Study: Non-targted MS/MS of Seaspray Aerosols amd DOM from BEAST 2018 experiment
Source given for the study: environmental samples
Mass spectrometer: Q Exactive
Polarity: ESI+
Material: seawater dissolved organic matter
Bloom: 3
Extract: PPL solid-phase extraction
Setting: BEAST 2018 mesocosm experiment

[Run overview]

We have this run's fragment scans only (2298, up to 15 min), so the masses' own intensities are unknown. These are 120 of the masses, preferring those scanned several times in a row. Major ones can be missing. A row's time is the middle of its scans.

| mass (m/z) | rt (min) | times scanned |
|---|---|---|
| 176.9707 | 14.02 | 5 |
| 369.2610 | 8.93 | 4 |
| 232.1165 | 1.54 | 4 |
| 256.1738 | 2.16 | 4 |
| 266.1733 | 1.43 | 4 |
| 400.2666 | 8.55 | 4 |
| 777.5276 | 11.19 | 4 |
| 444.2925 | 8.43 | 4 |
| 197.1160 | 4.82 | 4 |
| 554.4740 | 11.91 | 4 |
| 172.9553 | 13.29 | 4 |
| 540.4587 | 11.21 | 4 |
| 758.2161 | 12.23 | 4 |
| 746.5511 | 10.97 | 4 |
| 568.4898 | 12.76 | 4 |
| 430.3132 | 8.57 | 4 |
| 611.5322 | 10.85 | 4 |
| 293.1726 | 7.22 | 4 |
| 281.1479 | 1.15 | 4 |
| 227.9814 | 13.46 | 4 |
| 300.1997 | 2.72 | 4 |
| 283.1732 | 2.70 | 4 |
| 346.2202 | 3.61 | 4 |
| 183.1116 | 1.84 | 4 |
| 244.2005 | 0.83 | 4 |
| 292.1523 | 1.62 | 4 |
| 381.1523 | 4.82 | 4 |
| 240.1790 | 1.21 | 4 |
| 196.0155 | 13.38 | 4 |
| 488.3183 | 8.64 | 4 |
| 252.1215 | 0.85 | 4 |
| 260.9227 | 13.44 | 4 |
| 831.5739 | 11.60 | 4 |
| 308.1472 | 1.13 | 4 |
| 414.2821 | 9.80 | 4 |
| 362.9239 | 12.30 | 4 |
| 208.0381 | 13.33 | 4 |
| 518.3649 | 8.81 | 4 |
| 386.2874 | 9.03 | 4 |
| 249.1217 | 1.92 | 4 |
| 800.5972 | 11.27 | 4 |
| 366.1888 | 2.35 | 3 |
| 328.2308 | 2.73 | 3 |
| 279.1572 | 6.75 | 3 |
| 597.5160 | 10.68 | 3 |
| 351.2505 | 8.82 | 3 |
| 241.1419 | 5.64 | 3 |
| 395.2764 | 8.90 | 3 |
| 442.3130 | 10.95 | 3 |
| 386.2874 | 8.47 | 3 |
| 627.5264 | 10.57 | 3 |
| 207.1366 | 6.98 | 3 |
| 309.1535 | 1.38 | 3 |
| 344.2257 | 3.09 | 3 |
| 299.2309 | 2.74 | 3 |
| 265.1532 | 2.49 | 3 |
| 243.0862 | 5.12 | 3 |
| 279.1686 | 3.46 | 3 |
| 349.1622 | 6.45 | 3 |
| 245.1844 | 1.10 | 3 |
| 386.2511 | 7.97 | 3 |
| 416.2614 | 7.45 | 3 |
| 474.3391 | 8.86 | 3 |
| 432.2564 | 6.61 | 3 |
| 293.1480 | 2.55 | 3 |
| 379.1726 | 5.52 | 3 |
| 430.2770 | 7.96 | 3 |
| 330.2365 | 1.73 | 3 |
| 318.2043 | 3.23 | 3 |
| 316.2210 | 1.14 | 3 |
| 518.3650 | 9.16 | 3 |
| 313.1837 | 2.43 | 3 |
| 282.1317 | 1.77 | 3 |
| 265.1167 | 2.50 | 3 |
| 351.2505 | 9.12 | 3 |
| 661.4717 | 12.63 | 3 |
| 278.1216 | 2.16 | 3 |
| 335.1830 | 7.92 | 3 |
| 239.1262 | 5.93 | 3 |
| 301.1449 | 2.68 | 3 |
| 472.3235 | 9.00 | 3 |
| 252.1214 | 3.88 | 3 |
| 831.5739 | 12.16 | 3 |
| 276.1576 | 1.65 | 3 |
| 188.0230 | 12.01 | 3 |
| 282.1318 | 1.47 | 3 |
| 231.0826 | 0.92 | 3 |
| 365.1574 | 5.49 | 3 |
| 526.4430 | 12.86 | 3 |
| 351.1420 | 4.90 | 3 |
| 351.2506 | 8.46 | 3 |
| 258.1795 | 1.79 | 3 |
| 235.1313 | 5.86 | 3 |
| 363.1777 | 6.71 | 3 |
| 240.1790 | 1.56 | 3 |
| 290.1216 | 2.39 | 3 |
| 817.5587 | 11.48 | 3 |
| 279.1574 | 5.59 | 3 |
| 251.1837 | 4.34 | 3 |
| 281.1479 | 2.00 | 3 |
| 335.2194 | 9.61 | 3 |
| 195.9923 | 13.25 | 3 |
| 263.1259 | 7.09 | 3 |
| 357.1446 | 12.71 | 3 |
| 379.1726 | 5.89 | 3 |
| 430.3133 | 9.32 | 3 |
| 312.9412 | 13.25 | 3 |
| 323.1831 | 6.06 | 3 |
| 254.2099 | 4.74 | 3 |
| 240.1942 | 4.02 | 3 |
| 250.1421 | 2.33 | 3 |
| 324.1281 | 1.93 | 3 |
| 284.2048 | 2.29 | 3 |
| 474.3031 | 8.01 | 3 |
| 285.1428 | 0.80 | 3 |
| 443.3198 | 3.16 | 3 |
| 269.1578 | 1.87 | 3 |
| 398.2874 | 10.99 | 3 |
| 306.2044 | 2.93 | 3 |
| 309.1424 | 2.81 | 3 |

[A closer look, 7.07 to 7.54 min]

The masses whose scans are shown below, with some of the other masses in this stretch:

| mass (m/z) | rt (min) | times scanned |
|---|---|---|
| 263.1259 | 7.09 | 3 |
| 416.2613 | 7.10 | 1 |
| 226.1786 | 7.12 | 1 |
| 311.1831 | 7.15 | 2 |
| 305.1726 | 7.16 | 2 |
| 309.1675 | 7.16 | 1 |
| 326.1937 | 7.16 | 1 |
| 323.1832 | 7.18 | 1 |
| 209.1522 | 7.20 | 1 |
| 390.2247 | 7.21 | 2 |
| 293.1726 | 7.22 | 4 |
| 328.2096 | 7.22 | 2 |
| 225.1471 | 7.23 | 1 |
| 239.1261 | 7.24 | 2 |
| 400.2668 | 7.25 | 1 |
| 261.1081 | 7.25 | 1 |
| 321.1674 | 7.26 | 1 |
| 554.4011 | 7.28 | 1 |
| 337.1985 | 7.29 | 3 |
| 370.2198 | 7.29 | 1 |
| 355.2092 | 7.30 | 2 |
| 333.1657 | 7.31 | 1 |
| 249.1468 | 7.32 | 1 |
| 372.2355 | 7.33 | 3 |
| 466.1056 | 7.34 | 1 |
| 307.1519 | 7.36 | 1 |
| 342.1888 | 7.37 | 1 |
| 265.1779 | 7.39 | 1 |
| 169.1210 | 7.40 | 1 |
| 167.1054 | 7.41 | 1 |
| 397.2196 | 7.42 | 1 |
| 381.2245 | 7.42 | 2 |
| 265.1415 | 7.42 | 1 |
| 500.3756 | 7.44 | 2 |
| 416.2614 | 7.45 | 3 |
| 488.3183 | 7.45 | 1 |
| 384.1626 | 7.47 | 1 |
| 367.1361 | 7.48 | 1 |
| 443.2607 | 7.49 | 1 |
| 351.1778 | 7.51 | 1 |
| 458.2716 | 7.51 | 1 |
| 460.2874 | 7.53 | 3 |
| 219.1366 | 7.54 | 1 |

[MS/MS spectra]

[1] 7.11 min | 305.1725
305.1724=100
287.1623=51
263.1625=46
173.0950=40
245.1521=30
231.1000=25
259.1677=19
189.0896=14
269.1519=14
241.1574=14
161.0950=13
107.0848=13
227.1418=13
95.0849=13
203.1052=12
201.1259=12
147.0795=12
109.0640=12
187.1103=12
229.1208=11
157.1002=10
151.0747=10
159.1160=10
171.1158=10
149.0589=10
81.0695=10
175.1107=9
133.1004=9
The ion is C18H25O4+.
Fragment ions: 305.1724 C18H25O4+ precursor; 287.1623 C18H23O3+ loss of H2O; 269.1519 C18H21O2+ loss of 2 H2O; 263.1625 C16H23O3+ loss of C2H2O; 259.1677 C17H23O2+ loss of CH2O2; 245.1521 C16H21O2+ loss of C2H4O2; 241.1574 C17H21O+ loss of CH2O2 + H2O; 231.1000 C14H15O3+ loss of C4H10O; 229.1208 C15H17O2+ loss of C3H8O2; 227.1418 C16H19O+ loss of C2H6O3; 203.1052 C13H15O2+; 201.1259 C14H17O+; 189.0896 C12H13O2+; 187.1103 C13H15O+; 175.1107 C12H15O+; 173.0950 C12H13O+; 171.1158 C13H15+; 161.0950 C11H13O+; 159.1160 C12H15+; 157.1002 C12H13+; 151.0747 C9H11O2+; 149.0589 C9H9O2+; 147.0795 C10H11O+; 133.1004 C10H13+; 109.0640 C7H9O+; 107.0848 C8H11+; 95.0849 C7H11+; 81.0695 C6H9+

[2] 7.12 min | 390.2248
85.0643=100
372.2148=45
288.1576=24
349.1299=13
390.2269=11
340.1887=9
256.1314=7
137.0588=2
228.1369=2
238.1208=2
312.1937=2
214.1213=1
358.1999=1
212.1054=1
The ion is C22H32NO5+.
Fragment ions: 390.2269 C22H32NO5+ precursor; 372.2148 C22H30NO4+ loss of H2O; 340.1887 C21H26NO3+; 288.1576 C17H22NO3+; 256.1314 C16H18NO2+; 85.0643 C5H9O+

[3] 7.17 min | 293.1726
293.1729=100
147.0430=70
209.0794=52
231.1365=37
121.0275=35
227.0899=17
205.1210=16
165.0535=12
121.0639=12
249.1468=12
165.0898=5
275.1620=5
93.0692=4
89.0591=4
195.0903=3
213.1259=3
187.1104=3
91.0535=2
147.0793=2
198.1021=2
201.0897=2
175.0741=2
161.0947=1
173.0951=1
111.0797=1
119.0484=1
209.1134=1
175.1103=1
The ion is C17H25O4+.
Fragment ions: 293.1729 C17H25O4+ precursor; 275.1620 C17H23O3+ loss of H2O; 249.1468 C15H21O3+ loss of C2H4O; 231.1365 C15H19O2+ loss of C2H6O2; 213.1259 C15H17O+; 209.0794 C11H13O4+ loss of C6H12; 205.1210 C13H17O2+ loss of C4H8O2; 187.1104 C13H15O+; 165.0898 C10H13O2+; 165.0535 C9H9O3+; 147.0430 C9H7O2+; 121.0639 C8H9O+; 121.0275 C7H5O2+; 93.0692 C7H9+

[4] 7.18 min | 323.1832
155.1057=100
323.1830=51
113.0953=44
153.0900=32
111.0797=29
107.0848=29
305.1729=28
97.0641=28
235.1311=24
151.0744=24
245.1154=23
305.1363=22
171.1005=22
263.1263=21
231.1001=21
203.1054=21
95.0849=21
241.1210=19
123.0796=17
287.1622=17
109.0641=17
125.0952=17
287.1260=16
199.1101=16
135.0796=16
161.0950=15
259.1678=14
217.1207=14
The ion is C18H27O5+.
Fragment ions: 323.1830 C18H27O5+ precursor; 305.1729 C18H25O4+ loss of H2O; 287.1622 C18H23O3+ loss of 2 H2O; 263.1263 C15H19O4+ loss of C3H8O; 259.1678 C17H23O2+ loss of CH2O2 + H2O; 245.1154 C15H17O3+; 241.1210 C16H17O2+; 235.1311 C14H19O3+ loss of C4H8O2; 217.1207 C14H17O2+; 203.1054 C13H15O2+; 171.1005 C9H15O3+; 161.0950 C11H13O+; 155.1057 C9H15O2+; 153.0900 C9H13O2+; 151.0744 C9H11O2+; 135.0796 C9H11O+; 125.0952 C8H13O+; 123.0796 C8H11O+; 113.0953 C7H13O+; 111.0797 C7H11O+; 109.0641 C7H9O+; 107.0848 C8H11+; 97.0641 C6H9O+; 95.0849 C7H11+

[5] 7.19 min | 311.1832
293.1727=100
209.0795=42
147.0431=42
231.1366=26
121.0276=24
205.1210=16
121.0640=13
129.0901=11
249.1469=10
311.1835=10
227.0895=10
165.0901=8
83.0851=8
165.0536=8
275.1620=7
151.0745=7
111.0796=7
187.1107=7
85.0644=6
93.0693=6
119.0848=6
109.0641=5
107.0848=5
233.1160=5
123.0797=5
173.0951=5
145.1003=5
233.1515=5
The ion is C17H27O5+.
Fragment ions: 311.1835 C17H27O5+ precursor; 293.1727 C17H25O4+ loss of H2O; 275.1620 C17H23O3+ loss of 2 H2O; 249.1469 C15H21O3+ loss of C2H6O2; 233.1515 C15H21O2+ loss of C2H6O3; 233.1160 C14H17O3+; 231.1366 C15H19O2+; 227.0895 C11H15O5+ loss of C6H12; 209.0795 C11H13O4+; 205.1210 C13H17O2+; 165.0901 C10H13O2+; 165.0536 C9H9O3+; 151.0745 C9H11O2+; 147.0431 C9H7O2+; 145.1003 C11H13+; 129.0901 C7H13O2+; 123.0797 C8H11O+; 121.0640 C8H9O+; 121.0276 C7H5O2+; 119.0848 C9H11+; 111.0796 C7H11O+; 109.0641 C7H9O+; 107.0848 C8H11+; 93.0693 C7H9+; 85.0644 C5H9O+; 83.0851 C6H11+

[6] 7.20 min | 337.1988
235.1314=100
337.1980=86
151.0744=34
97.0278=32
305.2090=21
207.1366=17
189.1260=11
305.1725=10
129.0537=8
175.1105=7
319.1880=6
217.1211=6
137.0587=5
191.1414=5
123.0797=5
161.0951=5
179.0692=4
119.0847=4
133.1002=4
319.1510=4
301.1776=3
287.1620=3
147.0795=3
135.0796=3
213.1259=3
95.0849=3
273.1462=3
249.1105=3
The ion is C19H29O5+.
Fragment ions: 337.1980 C19H29O5+ precursor; 319.1880 C19H27O4+ loss of H2O; 305.1725 C18H25O4+ loss of CH4O; 235.1314 C14H19O3+; 217.1211 C14H17O2+; 207.1366 C13H19O2+; 191.1414 C13H19O+; 189.1260 C13H17O+; 179.0692 C10H11O3+; 175.1105 C12H15O+; 161.0951 C11H13O+; 151.0744 C9H11O2+; 137.0587 C8H9O2+; 129.0537 C6H9O3+; 123.0797 C8H11O+; 97.0278 C5H5O2+

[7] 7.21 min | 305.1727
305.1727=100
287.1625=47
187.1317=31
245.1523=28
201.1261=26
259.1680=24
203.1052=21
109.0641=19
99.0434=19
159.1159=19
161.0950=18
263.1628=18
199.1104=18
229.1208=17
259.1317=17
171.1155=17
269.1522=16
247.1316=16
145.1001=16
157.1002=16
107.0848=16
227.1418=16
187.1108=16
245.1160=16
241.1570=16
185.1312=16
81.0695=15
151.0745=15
The ion is C18H25O4+.
Fragment ions: 305.1727 C18H25O4+ precursor; 287.1625 C18H23O3+ loss of H2O; 269.1522 C18H21O2+ loss of 2 H2O; 263.1628 C16H23O3+ loss of C2H2O; 259.1680 C17H23O2+ loss of CH2O2; 259.1317 C16H19O3+ loss of C2H6O; 247.1316 C15H19O3+ loss of C3H6O; 245.1523 C16H21O2+ loss of C2H4O2; 245.1160 C15H17O3+ loss of C3H8O; 241.1570 C17H21O+ loss of CH2O2 + H2O; 229.1208 C15H17O2+ loss of C3H8O2; 227.1418 C16H19O+ loss of C2H6O3; 203.1052 C13H15O2+; 201.1261 C14H17O+; 199.1104 C14H15O+; 187.1317 C10H19O3+; 187.1108 C13H15O+; 185.1312 C14H17+; 171.1155 C13H15+; 161.0950 C11H13O+; 159.1159 C12H15+; 157.1002 C12H13+; 151.0745 C9H11O2+; 145.1001 C11H13+; 109.0641 C7H9O+; 107.0848 C8H11+; 99.0434 C5H7O2+; 81.0695 C6H9+

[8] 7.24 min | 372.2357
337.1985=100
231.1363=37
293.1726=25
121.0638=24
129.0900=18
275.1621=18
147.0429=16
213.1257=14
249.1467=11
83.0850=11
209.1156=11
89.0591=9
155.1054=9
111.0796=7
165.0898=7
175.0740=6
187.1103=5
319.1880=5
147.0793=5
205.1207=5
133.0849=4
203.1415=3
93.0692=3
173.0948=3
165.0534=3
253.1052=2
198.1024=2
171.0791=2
Ion C19H34NO6+, likely [M+NH4]+ of C19H30O6; structure open.
Fragment ions: 337.1985 C19H29O5+ loss of H2O + NH3; 319.1880 C19H27O4+ loss of 2 H2O + NH3; 293.1726 C17H25O4+; 275.1621 C17H23O3+; 209.1156 C12H17O3+; 187.1103 C13H15O+; 175.0740 C11H11O2+; 165.0898 C10H13O2+; 155.1054 C9H15O2+; 147.0793 C10H11O+; 147.0429 C9H7O2+; 129.0900 C7H13O2+; 121.0638 C8H9O+; 111.0796 C7H11O+; 89.0591 C4H9O2+; 83.0850 C6H11+

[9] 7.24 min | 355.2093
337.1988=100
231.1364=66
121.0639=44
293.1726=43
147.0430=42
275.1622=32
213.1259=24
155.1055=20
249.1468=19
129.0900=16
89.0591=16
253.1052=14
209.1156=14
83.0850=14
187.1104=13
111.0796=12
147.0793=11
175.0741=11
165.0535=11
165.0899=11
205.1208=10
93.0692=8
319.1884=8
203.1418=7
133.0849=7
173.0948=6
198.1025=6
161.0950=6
Appears at about the same time as scan 8, and the two masses fit one molecule, C19H30O6, as [M+NH4]+ there and [M+H]+ here. So this ion is probably C19H31O6+.
Fragment ions: 337.1988 C19H29O5+ loss of H2O; 319.1884 C19H27O4+ loss of 2 H2O; 293.1726 C17H25O4+ loss of C2H6O2; 275.1622 C17H23O3+; 253.1052 C13H17O5+; 249.1468 C15H21O3+; 209.1156 C12H17O3+; 205.1208 C13H17O2+; 203.1418 C14H19O+; 187.1104 C13H15O+; 175.0741 C11H11O2+; 173.0948 C12H13O+; 165.0899 C10H13O2+; 165.0535 C9H9O3+; 161.0950 C11H13O+; 155.1055 C9H15O2+; 147.0793 C10H11O+; 147.0430 C9H7O2+; 133.0849 C6H13O3+; 129.0900 C7H13O2+; 121.0639 C8H9O+; 111.0796 C7H11O+; 93.0692 C7H9+; 89.0591 C4H9O2+; 83.0850 C6H11+

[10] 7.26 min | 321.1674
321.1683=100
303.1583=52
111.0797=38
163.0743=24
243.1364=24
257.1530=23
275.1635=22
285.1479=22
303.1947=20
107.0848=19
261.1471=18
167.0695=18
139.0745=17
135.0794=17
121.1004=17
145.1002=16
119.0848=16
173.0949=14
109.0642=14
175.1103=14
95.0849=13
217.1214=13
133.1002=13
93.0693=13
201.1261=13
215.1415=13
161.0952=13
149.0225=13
The ion is C18H25O5+.
Fragment ions: 321.1683 C18H25O5+ precursor; 261.1471 C16H21O3+ loss of C2H4O2; 243.1364 C16H19O2+ loss of C2H6O3; 217.1214 C14H17O2+; 215.1415 C15H19O+; 201.1261 C14H17O+; 175.1103 C12H15O+; 173.0949 C12H13O+; 167.0695 C9H11O3+; 163.0743 C10H11O2+; 161.0952 C11H13O+; 149.0225 C8H5O3+; 145.1002 C11H13+; 139.0745 C8H11O2+; 135.0794 C9H11O+; 133.1002 C10H13+; 121.1004 C9H13+; 119.0848 C9H11+; 111.0797 C7H11O+; 109.0642 C7H9O+; 107.0848 C8H11+; 95.0849 C7H11+; 93.0693 C7H9+

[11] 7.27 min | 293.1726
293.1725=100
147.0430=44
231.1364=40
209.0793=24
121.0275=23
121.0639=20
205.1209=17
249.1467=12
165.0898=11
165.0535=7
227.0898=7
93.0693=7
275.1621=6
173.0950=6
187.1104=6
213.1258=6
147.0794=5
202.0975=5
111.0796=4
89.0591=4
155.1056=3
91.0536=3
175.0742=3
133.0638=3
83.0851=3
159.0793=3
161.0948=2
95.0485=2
The ion is C17H25O4+.
Fragment ions: 293.1725 C17H25O4+ precursor; 275.1621 C17H23O3+ loss of H2O; 249.1467 C15H21O3+ loss of C2H4O; 231.1364 C15H19O2+ loss of C2H6O2; 213.1258 C15H17O+; 209.0793 C11H13O4+ loss of C6H12; 205.1209 C13H17O2+ loss of C4H8O2; 202.0975 C13H14O2+•; 187.1104 C13H15O+; 175.0742 C11H11O2+; 173.0950 C12H13O+; 165.0898 C10H13O2+; 165.0535 C9H9O3+; 161.0948 C11H13O+; 159.0793 C11H11O+; 155.1056 C9H15O2+; 147.0794 C10H11O+; 147.0430 C9H7O2+; 133.0638 C9H9O+; 121.0639 C8H9O+; 121.0275 C7H5O2+; 111.0796 C7H11O+; 95.0485 C6H7O+; 93.0693 C7H9+; 91.0536 C7H7+; 83.0851 C6H11+

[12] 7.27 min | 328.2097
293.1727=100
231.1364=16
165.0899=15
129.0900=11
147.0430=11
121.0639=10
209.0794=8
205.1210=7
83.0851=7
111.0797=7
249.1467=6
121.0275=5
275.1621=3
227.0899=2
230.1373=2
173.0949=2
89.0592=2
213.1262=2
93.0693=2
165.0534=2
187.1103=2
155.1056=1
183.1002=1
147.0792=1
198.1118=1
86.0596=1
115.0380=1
Ion C17H30NO5+, likely [M+NH4]+ of C17H26O5; structure open. Likely class: Organooxygen compounds.
Fragment ions: 293.1727 C17H25O4+ loss of H2O + NH3; 249.1467 C15H21O3+; 231.1364 C15H19O2+; 165.0899 C10H13O2+; 147.0430 C9H7O2+; 129.0900 C7H13O2+; 121.0639 C8H9O+; 121.0275 C7H5O2+; 111.0797 C7H11O+; 83.0851 C6H11+

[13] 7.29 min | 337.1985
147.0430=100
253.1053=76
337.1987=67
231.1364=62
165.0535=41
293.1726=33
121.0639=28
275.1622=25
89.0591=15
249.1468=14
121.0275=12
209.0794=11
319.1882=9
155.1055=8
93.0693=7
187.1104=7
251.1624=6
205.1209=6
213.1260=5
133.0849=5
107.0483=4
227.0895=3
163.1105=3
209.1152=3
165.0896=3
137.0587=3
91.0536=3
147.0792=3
Ion formula probably C19H29O5+.
Fragment ions: 337.1987 C19H29O5+ precursor; 319.1882 C19H27O4+ loss of H2O; 293.1726 C17H25O4+ loss of C2H4O; 275.1622 C17H23O3+ loss of C2H6O2; 253.1053 C13H17O5+ loss of C6H12; 251.1624 C15H23O3+ loss of C4H6O2; 249.1468 C15H21O3+ loss of C4H8O2; 231.1364 C15H19O2+; 209.0794 C11H13O4+; 205.1209 C13H17O2+; 187.1104 C13H15O+; 165.0535 C9H9O3+; 155.1055 C9H15O2+; 147.0430 C9H7O2+; 121.0639 C8H9O+; 121.0275 C7H5O2+; 93.0693 C7H9+

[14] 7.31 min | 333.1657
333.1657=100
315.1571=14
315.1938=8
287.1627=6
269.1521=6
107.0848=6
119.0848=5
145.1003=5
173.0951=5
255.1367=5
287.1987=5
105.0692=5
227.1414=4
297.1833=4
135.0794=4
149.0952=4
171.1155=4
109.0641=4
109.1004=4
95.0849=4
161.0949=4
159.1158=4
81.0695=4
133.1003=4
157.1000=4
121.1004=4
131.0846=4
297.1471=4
Low-mass fragments fit 171.1155 C13H15+, 159.1158 C12H15+, 157.1000 C12H13+, 149.0952 C10H13O+, 145.1003 C11H13+, 135.0794 C9H11O+, 133.1003 C10H13+, 131.0846 C10H11+, 121.1004 C9H13+, 119.0848 C9H11+, 109.1004 C8H13+, 109.0641 C7H9O+, 107.0848 C8H11+, 105.0692 C8H9+, 95.0849 C7H11+, 81.0695 C6H9+. No formula scored well. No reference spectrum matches.

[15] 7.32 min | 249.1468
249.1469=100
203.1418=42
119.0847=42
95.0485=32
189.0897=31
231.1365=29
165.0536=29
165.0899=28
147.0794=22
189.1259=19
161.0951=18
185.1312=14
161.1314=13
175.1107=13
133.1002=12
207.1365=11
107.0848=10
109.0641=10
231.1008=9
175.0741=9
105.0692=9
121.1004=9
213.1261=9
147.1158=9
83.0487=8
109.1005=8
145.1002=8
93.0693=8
The ion is C15H21O3+.
Fragment ions: 249.1469 C15H21O3+ precursor; 231.1365 C15H19O2+ loss of H2O; 213.1261 C15H17O+ loss of 2 H2O; 207.1365 C13H19O2+ loss of C2H2O; 203.1418 C14H19O+ loss of CH2O2; 189.1259 C13H17O+ loss of C2H4O2; 189.0897 C12H13O2+ loss of C3H8O; 185.1312 C14H17+ loss of CH2O2 + H2O; 175.1107 C12H15O+ loss of C3H6O2; 175.0741 C11H11O2+ loss of C4H10O; 165.0899 C10H13O2+ loss of C5H8O; 165.0536 C9H9O3+ loss of C6H12; 161.1314 C12H17+ loss of C3H4O3; 161.0951 C11H13O+ loss of C4H8O2; 147.1158 C11H15+; 147.0794 C10H11O+; 145.1002 C11H13+; 133.1002 C10H13+; 121.1004 C9H13+; 119.0847 C9H11+; 109.1005 C8H13+; 109.0641 C7H9O+; 107.0848 C8H11+; 105.0692 C8H9+; 95.0485 C6H7O+; 93.0693 C7H9+; 83.0487 C5H7O+

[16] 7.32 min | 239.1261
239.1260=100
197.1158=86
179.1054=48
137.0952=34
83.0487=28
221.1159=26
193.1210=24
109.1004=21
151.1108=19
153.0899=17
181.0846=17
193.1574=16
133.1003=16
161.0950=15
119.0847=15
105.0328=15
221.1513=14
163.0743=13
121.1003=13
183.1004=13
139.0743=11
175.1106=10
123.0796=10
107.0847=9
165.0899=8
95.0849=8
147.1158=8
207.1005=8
Ion C13H19O4+, likely [M+H]+ of C13H18O4; structure open.
Fragment ions: 239.1260 C13H19O4+ precursor; 221.1159 C13H17O3+ loss of H2O; 207.1005 C12H15O3+ loss of CH4O; 197.1158 C11H17O3+ loss of C2H2O; 193.1210 C12H17O2+ loss of CH2O2; 183.1004 C10H15O3+ loss of C3H4O; 181.0846 C10H13O3+ loss of C3H6O; 179.1054 C11H15O2+ loss of C2H4O2; 175.1106 C12H15O+ loss of CH2O2 + H2O; 165.0899 C10H13O2+ loss of C3H6O2; 163.0743 C10H11O2+ loss of C3H8O2; 161.0950 C11H13O+ loss of C2H6O3; 153.0899 C9H13O2+ loss of C4H6O2; 151.1108 C10H15O+ loss of C3H4O3; 147.1158 C11H15+ loss of C2H4O4; 139.0743 C8H11O2+; 137.0952 C9H13O+; 133.1003 C10H13+; 123.0796 C8H11O+; 121.1003 C9H13+; 119.0847 C9H11+; 109.1004 C8H13+; 107.0847 C8H11+; 105.0328 C7H5O+; 95.0849 C7H11+; 83.0487 C5H7O+

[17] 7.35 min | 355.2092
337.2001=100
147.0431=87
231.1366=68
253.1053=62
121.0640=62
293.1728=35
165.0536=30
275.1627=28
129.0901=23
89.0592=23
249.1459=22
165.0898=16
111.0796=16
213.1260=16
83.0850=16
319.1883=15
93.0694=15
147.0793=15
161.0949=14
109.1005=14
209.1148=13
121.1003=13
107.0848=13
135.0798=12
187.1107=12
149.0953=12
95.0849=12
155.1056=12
Appears at about the same time as scan 8, and together they fit one molecule, C19H30O6, as [M+NH4]+ there and [M+H]+ here. The ion is then C19H31O6+.
Fragment ions: 319.1883 C19H27O4+ loss of 2 H2O; 293.1728 C17H25O4+ loss of C2H6O2; 275.1627 C17H23O3+; 253.1053 C13H17O5+; 249.1459 C15H21O3+; 187.1107 C13H15O+; 165.0898 C10H13O2+; 165.0536 C9H9O3+; 161.0949 C11H13O+; 155.1056 C9H15O2+; 149.0953 C10H13O+; 147.0793 C10H11O+; 147.0431 C9H7O2+; 135.0798 C9H11O+; 129.0901 C7H13O2+; 121.1003 C9H13+; 121.0640 C8H9O+; 111.0796 C7H11O+; 109.1005 C8H13+; 107.0848 C8H11+; 95.0849 C7H11+; 93.0694 C7H9+; 89.0592 C4H9O2+; 83.0850 C6H11+

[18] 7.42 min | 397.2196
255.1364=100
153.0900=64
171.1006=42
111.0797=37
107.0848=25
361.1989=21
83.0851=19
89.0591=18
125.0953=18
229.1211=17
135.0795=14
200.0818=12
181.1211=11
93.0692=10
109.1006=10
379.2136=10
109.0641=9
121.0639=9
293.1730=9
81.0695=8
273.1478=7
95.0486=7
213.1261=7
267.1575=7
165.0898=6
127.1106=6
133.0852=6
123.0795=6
Ion formula probably C21H33O7+. This ion alone may not settle the call.
Fragment ions: 361.1989 C21H29O5+ loss of 2 H2O; 293.1730 C17H25O4+; 267.1575 C15H23O4+; 213.1261 C15H17O+; 200.0818 C13H12O2+•; 181.1211 C11H17O2+; 171.1006 C9H15O3+; 165.0898 C10H13O2+; 153.0900 C9H13O2+; 135.0795 C9H11O+; 133.0852 C6H13O3+; 127.1106 C8H15O+; 125.0953 C8H13O+; 123.0795 C8H11O+; 121.0639 C8H9O+; 111.0797 C7H11O+; 109.1006 C8H13+; 109.0641 C7H9O+; 107.0848 C8H11+; 95.0486 C6H7O+; 93.0692 C7H9+; 89.0591 C4H9O2+; 83.0851 C6H11+; 81.0695 C6H9+

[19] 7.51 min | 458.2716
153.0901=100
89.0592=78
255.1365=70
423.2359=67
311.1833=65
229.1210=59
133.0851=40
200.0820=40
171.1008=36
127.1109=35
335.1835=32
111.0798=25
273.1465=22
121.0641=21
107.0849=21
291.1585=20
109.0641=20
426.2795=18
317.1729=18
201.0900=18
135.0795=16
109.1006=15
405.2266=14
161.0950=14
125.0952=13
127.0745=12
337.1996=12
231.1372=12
Ion C23H40NO8+, likely [M+NH4]+ of C23H36O8; structure open.
Fragment ions: 423.2359 C23H35O7+ loss of H2O + NH3; 337.1996 C19H29O5+; 311.1833 C17H27O5+; 231.1372 C15H19O2+; 229.1210 C15H17O2+; 201.0900 C13H13O2+; 200.0820 C13H12O2+•; 171.1008 C9H15O3+; 161.0950 C11H13O+; 153.0901 C9H13O2+; 135.0795 C9H11O+; 133.0851 C6H13O3+; 127.1109 C8H15O+; 127.0745 C7H11O2+; 125.0952 C8H13O+; 121.0641 C8H9O+; 111.0798 C7H11O+; 109.1006 C8H13+; 109.0641 C7H9O+; 107.0849 C8H11+; 89.0592 C4H9O2+

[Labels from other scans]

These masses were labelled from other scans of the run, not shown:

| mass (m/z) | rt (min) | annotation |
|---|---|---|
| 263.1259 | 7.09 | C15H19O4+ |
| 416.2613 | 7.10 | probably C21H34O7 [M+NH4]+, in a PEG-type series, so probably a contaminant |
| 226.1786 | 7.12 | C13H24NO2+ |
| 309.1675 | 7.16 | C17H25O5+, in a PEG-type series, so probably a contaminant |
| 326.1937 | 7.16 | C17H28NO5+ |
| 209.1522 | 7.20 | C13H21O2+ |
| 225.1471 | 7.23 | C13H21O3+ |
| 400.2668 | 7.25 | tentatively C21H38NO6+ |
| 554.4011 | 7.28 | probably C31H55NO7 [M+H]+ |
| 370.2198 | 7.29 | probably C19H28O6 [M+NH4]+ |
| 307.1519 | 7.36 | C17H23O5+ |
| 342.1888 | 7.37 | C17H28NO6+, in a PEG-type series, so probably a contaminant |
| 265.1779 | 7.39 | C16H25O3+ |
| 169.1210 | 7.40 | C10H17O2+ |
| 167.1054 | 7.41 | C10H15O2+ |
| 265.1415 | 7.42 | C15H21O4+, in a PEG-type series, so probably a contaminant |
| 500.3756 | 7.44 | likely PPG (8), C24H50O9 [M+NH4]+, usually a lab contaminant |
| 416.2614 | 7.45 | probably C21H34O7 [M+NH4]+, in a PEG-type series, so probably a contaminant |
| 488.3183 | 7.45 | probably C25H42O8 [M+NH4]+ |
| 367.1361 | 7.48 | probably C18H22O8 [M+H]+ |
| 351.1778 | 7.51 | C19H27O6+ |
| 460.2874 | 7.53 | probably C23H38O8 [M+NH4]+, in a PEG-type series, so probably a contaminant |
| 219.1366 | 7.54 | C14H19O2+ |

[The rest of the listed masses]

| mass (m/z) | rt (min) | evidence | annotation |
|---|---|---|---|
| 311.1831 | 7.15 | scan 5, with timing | probably [M+H]+ of the molecule that gives 328.2096 (C17H26O5), in a PEG-type series, so probably a contaminant |
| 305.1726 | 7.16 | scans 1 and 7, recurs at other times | C18H25O4+ (perhaps background, or a peak's tail) |
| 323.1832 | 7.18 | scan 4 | C18H27O5+ |
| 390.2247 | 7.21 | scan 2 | C22H32NO5+ |
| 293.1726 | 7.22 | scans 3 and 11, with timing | probably [M+H-H2O]+ of the molecule that gives 328.2096 (C17H26O5), in a PEG-type series, so probably a contaminant |
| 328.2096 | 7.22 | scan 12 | probably C17H26O5 [M+NH4]+, in a PEG-type series, so probably a contaminant |
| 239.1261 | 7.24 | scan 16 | probably C13H18O4 [M+H]+ |
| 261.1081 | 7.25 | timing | probably [M+Na]+ of the molecule that gives 239.1261 (C13H18O4) |
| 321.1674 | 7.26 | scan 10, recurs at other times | C18H25O5+ (perhaps background, or a peak's tail) |
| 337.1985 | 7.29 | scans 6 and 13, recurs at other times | C19H29O5+ (perhaps background, or a peak's tail) |
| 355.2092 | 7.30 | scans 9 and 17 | probably C19H30O6 [M+H]+, in a PEG-type series, so probably a contaminant |
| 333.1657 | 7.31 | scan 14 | not assigned |
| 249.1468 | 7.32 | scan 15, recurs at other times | C15H21O3+ (perhaps background, or a peak's tail) |
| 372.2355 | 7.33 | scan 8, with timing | probably [M+NH4]+ of the molecule that gives 355.2092 (C19H30O6), in a PEG-type series, so probably a contaminant |
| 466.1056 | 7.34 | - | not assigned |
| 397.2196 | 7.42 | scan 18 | tentatively C21H33O7+, in a PEG-type series, so probably a contaminant |
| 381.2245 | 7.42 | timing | probably [M+H-H2O]+ of the molecule that gives 416.2614 (C21H34O7), in a PEG-type series, so probably a contaminant |
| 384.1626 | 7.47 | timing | probably [M+NH4]+ of the molecule that gives 367.1361 (C18H22O8) |
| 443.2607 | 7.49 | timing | probably [M+H]+ of the molecule that gives 460.2874 (C23H38O8), in a PEG-type series, so probably a contaminant |
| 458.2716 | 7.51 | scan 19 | probably C23H36O8 [M+NH4]+ |

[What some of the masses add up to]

- At 7.22 min, 3 masses probably come from one molecule, C17H26O5, in a PEG-type series, so probably a contaminant: 328.2096 [M+NH4]+, 311.1831 [M+H]+ and 293.1726 [M+H-H2O]+.
- At 7.24 min, 2 masses probably come from one molecule, C13H18O4: 239.1261 [M+H]+ and 261.1081 [M+Na]+.
- At 7.30 min, 2 masses probably come from one molecule, C19H30O6, in a PEG-type series, so probably a contaminant: 355.2092 [M+H]+ and 372.2355 [M+NH4]+.
- At 7.45 min, 2 masses probably come from one molecule, C21H34O7, in a PEG-type series, so probably a contaminant: 416.2614 [M+NH4]+ and 381.2245 [M+H-H2O]+.
- At 7.48 min, 2 masses probably come from one molecule, C18H22O8: 367.1361 [M+H]+ and 384.1626 [M+NH4]+.
- At 7.53 min, 2 masses probably come from one molecule, C23H38O8, in a PEG-type series, so probably a contaminant: 460.2874 [M+NH4]+ and 443.2607 [M+H]+.